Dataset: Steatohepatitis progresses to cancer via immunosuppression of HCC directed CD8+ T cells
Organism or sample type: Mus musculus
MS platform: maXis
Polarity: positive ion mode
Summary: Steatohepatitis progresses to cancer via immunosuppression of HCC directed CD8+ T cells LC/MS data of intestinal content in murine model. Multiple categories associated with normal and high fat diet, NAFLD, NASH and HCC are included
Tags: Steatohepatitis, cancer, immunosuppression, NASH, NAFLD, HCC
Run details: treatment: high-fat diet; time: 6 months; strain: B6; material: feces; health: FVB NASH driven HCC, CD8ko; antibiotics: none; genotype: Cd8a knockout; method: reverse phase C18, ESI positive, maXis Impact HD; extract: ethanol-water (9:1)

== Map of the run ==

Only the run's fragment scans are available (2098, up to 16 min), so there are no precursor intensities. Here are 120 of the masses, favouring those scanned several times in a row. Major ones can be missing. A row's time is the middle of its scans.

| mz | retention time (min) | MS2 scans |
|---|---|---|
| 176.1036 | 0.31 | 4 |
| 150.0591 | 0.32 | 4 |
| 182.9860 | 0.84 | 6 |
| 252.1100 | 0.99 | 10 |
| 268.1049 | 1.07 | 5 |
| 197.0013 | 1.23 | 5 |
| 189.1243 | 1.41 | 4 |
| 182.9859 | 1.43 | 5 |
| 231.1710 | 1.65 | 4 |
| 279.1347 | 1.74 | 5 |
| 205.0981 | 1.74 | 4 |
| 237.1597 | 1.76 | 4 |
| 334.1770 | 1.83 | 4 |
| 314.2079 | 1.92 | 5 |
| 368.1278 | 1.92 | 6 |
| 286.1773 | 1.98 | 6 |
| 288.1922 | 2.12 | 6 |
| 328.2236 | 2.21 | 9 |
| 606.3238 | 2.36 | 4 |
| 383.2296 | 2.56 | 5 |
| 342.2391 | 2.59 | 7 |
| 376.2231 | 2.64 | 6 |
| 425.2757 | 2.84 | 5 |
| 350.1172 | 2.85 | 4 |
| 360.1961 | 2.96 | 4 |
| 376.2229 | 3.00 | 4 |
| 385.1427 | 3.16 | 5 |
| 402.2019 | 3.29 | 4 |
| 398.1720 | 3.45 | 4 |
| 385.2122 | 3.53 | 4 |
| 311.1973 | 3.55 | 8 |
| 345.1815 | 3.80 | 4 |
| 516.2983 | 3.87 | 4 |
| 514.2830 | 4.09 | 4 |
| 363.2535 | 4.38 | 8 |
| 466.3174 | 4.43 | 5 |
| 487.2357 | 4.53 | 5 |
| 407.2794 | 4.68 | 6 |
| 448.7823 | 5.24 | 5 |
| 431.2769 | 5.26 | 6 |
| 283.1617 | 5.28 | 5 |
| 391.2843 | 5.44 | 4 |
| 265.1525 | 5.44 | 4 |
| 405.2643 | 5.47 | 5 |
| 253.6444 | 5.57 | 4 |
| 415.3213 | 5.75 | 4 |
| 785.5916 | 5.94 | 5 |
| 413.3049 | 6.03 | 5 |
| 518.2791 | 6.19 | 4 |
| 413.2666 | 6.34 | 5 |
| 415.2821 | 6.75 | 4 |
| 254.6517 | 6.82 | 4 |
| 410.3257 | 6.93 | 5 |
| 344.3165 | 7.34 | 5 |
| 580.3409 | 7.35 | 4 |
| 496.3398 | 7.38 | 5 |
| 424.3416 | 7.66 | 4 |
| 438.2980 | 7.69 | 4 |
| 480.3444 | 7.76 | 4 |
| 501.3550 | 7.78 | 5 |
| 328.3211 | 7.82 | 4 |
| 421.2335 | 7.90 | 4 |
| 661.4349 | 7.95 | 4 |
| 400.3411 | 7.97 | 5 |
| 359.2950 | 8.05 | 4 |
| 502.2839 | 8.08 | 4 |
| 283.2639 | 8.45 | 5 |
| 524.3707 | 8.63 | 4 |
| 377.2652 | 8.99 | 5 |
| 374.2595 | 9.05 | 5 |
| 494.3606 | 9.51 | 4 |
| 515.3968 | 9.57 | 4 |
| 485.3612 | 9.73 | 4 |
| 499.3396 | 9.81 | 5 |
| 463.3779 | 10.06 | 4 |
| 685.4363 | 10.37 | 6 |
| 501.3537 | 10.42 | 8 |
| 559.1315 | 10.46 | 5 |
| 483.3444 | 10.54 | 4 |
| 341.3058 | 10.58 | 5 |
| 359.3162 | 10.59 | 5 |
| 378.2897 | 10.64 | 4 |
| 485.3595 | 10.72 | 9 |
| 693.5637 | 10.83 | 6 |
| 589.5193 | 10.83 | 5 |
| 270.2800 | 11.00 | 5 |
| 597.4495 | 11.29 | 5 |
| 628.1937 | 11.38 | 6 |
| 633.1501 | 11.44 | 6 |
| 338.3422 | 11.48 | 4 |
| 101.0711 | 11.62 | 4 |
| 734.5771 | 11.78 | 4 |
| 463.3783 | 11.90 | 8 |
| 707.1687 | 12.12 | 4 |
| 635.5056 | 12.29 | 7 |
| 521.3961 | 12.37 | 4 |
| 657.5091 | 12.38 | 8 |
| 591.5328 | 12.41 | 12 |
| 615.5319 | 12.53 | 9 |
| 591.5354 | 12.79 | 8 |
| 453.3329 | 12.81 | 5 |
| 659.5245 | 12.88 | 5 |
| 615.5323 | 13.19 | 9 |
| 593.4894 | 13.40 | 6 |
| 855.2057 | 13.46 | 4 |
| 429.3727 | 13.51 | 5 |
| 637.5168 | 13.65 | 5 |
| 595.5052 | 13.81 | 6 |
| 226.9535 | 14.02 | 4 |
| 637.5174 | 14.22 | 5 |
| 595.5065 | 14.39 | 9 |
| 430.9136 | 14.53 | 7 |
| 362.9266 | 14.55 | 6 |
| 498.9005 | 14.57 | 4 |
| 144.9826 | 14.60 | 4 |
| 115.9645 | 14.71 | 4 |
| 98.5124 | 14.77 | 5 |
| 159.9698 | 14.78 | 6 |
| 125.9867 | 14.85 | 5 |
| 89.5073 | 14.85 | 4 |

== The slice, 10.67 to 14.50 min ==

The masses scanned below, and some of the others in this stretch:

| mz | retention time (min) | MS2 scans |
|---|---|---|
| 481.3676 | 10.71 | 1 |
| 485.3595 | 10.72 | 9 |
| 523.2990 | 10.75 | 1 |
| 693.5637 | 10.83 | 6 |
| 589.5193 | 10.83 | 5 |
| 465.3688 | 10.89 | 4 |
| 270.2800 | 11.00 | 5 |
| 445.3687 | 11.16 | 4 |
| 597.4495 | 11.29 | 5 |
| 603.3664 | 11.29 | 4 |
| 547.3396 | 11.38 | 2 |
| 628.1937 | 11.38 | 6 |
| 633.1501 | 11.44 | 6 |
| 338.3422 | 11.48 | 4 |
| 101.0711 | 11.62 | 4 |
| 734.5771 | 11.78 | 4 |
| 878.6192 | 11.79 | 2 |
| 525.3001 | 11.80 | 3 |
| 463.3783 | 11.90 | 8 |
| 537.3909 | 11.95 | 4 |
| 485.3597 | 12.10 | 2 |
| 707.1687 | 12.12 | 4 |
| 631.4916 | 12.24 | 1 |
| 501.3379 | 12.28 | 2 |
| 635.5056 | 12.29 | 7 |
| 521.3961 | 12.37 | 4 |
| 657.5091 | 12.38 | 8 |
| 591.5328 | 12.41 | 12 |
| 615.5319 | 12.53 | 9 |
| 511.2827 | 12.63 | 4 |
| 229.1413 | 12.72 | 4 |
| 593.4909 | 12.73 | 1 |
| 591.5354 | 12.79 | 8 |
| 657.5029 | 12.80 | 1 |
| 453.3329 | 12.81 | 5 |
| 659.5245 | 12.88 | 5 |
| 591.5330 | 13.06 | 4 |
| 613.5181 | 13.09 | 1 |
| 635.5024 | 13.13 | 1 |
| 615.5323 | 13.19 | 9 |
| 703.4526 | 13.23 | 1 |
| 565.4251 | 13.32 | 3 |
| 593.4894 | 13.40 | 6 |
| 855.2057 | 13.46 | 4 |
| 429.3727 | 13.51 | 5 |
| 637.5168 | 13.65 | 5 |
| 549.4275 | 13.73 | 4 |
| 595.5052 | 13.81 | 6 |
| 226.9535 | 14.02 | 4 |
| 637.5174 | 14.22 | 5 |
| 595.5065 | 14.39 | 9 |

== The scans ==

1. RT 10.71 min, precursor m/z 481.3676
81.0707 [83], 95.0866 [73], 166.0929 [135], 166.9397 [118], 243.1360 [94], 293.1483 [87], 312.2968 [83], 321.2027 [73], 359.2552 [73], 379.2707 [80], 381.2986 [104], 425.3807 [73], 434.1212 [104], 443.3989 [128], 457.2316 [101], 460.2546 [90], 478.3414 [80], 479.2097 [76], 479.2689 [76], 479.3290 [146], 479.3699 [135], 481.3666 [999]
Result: The ion is C32H49O3+. This ion alone may not settle the call.

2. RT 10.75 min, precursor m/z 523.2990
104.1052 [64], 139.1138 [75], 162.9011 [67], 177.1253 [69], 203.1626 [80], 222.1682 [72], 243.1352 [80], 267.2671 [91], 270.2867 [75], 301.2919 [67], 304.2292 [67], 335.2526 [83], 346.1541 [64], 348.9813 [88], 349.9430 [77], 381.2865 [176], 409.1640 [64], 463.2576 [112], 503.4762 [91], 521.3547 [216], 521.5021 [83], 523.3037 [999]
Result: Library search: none. No confident formula. By mass alone: 104.1052 C5H14NO+. Often a marker: 104.1052 (choline); isomers are possible.

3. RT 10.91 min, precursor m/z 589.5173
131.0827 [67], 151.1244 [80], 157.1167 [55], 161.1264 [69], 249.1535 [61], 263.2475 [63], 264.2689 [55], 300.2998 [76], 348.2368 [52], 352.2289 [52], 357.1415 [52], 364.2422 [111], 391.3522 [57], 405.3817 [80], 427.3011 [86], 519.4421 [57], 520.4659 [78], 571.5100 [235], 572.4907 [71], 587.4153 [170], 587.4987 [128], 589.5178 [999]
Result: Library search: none. No confident formula. Neutral losses: NH3 to 572.4907, H2O to 571.5100. By mass alone: 151.1244 C9H15N2+.

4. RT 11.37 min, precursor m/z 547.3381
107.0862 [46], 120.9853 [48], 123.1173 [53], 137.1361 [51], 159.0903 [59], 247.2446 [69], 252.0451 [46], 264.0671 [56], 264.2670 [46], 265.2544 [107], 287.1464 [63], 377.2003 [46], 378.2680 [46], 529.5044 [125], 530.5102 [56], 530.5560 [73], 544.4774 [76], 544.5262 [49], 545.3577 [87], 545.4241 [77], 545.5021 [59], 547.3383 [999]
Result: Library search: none. No confident formula. By mass alone: 123.1173 C9H15+, 107.0862 C8H11+.

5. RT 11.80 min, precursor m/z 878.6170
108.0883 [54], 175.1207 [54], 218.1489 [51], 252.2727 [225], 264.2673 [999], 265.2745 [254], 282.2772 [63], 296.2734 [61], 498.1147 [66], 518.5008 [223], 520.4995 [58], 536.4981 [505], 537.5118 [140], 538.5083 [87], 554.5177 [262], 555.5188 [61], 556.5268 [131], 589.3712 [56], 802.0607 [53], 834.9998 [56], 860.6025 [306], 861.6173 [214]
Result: Tentatively the lipid Hex2Cer 34:1;O3 (C46H87NO14, [M+H]+).
Fragment ions:
264.2673: C18H34N+
282.2772: C18H36NO+
536.4981: C34H66NO3+
554.5177: C34H68NO4+
556.5268: C34H70NO4+
860.6025: C46H86NO13+ loss of H2O

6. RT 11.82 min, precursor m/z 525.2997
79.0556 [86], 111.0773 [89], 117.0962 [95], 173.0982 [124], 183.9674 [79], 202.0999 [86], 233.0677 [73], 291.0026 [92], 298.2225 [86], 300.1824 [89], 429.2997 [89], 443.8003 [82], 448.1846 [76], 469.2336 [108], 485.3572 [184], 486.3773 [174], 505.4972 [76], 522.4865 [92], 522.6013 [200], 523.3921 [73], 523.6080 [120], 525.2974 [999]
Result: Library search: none. No confident formula. Neutral losses: C4H8 to 469.2336. By mass alone: 79.0556 C6H7+.

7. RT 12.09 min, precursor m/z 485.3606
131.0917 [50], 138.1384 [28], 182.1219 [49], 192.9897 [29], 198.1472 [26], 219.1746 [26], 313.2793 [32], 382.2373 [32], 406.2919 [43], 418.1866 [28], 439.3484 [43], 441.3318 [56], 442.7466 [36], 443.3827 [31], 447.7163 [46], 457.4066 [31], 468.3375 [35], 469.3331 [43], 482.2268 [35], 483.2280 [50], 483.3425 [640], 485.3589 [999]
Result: Tentative composition C29H50NaO4+. This ion alone may not settle the call.

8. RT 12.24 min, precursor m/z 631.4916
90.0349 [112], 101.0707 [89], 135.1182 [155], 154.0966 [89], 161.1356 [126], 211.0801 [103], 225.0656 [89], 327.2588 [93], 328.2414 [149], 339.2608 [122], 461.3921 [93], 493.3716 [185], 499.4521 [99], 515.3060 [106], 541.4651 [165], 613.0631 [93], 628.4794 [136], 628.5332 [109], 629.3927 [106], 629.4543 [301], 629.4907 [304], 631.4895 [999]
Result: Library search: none. No confident formula. Neutral losses: C5H8O4 to 499.4521. By mass alone: 135.1182 C10H15+, 101.0707 C4H9N2O+.

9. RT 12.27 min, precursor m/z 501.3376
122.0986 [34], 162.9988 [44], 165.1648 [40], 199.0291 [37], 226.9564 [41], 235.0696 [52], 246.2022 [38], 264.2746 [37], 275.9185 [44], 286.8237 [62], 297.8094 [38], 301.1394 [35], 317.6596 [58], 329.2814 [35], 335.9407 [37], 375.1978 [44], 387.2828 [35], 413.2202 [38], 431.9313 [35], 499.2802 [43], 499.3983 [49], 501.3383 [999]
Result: Tentative composition C32H46NaO3+. This ion alone may not settle the call.

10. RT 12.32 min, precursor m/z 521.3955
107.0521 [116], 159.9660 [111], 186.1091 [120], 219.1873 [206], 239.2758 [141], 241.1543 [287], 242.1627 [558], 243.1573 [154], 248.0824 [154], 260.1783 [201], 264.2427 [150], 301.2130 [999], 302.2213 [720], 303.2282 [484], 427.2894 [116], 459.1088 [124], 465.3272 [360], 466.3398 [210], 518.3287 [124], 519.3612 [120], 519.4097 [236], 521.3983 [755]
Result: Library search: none. Tentative formulas, best first: C30H53N2O5+ 0.19.

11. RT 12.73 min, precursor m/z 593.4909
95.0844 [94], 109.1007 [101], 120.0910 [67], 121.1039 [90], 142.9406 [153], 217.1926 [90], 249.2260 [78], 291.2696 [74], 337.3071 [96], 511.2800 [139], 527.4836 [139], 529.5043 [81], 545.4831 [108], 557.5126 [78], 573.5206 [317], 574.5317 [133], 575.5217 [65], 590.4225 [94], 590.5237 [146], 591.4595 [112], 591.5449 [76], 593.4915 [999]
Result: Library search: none. No confident formula. Neutral losses: HCl to 557.5126, CH4S to 545.4831.

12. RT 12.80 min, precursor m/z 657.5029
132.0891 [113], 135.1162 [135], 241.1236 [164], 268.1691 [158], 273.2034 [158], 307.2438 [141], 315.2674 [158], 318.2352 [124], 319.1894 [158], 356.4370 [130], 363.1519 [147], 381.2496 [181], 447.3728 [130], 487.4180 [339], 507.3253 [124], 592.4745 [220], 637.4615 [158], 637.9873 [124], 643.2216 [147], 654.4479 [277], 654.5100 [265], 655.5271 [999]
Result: Tentative composition C39H70NaO6+. This ion alone may not settle the call.

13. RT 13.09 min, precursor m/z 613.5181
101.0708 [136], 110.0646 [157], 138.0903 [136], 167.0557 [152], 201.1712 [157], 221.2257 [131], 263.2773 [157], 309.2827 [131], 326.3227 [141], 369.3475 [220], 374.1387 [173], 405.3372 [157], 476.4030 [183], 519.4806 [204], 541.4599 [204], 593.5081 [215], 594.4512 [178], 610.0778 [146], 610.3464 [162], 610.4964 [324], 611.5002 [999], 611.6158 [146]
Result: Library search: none. No confident formula. Neutral losses: HF to 593.5081. By mass alone: 101.0708 C4H9N2O+.

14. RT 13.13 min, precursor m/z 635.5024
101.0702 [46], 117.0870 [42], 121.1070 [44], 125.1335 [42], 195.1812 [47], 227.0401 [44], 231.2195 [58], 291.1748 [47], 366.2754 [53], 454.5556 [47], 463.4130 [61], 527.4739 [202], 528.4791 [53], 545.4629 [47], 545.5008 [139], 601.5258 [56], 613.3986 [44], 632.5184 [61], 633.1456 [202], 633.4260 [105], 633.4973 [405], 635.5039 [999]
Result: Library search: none. No confident formula. By mass alone: 125.1335 C9H17+, 101.0702 C4H9N2O+.

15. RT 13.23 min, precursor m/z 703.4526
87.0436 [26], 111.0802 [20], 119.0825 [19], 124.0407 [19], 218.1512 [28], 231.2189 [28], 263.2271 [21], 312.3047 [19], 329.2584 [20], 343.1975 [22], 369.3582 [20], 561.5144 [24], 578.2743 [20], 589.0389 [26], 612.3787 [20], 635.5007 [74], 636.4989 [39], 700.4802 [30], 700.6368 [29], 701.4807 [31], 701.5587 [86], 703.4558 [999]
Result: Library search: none. No confident formula. By mass alone: 87.0436 C4H7O2+.

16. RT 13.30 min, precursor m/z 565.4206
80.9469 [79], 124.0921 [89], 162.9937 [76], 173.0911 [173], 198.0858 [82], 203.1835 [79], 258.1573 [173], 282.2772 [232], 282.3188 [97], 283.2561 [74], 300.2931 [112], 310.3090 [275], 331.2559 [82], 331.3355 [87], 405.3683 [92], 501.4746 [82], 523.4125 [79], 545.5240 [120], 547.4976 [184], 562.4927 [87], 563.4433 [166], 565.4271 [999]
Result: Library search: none. No confident formula. Neutral losses: C2H2O to 523.4125.

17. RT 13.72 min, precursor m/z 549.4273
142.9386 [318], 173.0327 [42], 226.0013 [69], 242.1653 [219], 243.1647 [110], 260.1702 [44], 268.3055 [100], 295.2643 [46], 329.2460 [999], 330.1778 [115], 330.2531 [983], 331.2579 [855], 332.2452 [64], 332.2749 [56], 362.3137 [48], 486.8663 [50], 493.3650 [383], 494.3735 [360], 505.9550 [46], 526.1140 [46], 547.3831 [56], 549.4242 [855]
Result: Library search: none. Tentative formulas, best first: C32H57N2O5+ 0.18. Neutral losses: C4H8 to 493.3650.

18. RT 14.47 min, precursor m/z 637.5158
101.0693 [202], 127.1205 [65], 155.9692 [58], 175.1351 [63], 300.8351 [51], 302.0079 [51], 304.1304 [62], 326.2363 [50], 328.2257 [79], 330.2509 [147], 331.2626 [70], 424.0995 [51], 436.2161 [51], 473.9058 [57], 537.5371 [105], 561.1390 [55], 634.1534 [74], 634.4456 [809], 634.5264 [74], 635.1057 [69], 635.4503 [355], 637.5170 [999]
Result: Tentative composition C40H70NaO4+. This ion alone may not settle the call.

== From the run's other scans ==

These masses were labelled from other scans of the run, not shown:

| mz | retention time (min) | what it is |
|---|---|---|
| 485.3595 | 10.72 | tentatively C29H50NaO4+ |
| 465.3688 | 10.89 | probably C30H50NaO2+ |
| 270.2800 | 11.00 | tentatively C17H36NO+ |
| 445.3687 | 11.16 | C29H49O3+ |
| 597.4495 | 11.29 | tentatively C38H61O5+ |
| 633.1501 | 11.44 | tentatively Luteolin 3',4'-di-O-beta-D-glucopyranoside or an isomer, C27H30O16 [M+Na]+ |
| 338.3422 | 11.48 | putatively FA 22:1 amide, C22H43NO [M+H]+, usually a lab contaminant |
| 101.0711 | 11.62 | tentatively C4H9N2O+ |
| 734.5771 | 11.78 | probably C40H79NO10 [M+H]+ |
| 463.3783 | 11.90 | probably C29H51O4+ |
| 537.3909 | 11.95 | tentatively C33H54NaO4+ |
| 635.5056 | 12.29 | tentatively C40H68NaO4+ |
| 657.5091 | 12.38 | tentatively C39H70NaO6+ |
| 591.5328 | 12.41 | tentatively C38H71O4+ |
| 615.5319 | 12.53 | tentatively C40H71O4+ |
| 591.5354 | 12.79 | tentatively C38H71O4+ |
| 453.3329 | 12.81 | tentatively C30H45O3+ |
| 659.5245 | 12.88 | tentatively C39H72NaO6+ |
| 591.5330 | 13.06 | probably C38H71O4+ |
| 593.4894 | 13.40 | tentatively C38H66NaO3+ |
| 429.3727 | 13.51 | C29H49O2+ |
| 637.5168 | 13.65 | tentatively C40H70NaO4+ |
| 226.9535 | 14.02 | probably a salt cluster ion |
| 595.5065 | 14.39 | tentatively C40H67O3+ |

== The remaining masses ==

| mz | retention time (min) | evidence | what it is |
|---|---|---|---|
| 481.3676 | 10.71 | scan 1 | probably C32H49O3+ |
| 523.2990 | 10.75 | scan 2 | unknown |
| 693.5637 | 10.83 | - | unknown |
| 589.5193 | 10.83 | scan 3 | unknown |
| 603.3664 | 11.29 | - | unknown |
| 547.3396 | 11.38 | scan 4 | unknown |
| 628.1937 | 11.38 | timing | probably [M+NH4]+ of the molecule that gives 633.1501 (tentatively Luteolin 3',4'-di-O-beta-D-glucopyranoside or an isomer) |
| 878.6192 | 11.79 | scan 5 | tentatively Hex2Cer 34:1;O3, C46H87NO14 [M+H]+ |
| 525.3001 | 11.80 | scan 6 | unknown |
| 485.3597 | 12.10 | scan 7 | tentatively C29H50NaO4+ |
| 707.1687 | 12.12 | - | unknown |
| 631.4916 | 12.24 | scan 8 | unknown |
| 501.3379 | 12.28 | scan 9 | tentatively C32H46NaO3+ |
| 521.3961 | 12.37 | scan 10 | unknown |
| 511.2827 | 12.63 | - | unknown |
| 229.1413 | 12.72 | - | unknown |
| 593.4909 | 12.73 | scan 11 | unknown |
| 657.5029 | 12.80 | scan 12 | tentatively C39H70NaO6+ |
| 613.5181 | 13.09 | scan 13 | unknown |
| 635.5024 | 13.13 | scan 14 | unknown |
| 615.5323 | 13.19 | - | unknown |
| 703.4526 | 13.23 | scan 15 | unknown |
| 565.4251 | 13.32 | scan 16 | unknown |
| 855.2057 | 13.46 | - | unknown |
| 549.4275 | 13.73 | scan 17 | unknown |
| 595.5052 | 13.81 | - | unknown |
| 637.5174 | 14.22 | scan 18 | tentatively C40H70NaO4+ |

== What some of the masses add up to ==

- At 11.44 min, 2 masses probably come from one molecule, tentatively Luteolin 3',4'-di-O-beta-D-glucopyranoside or an isomer (C27H30O16): 633.1501 [M+Na]+ and 628.1937 [M+NH4]+.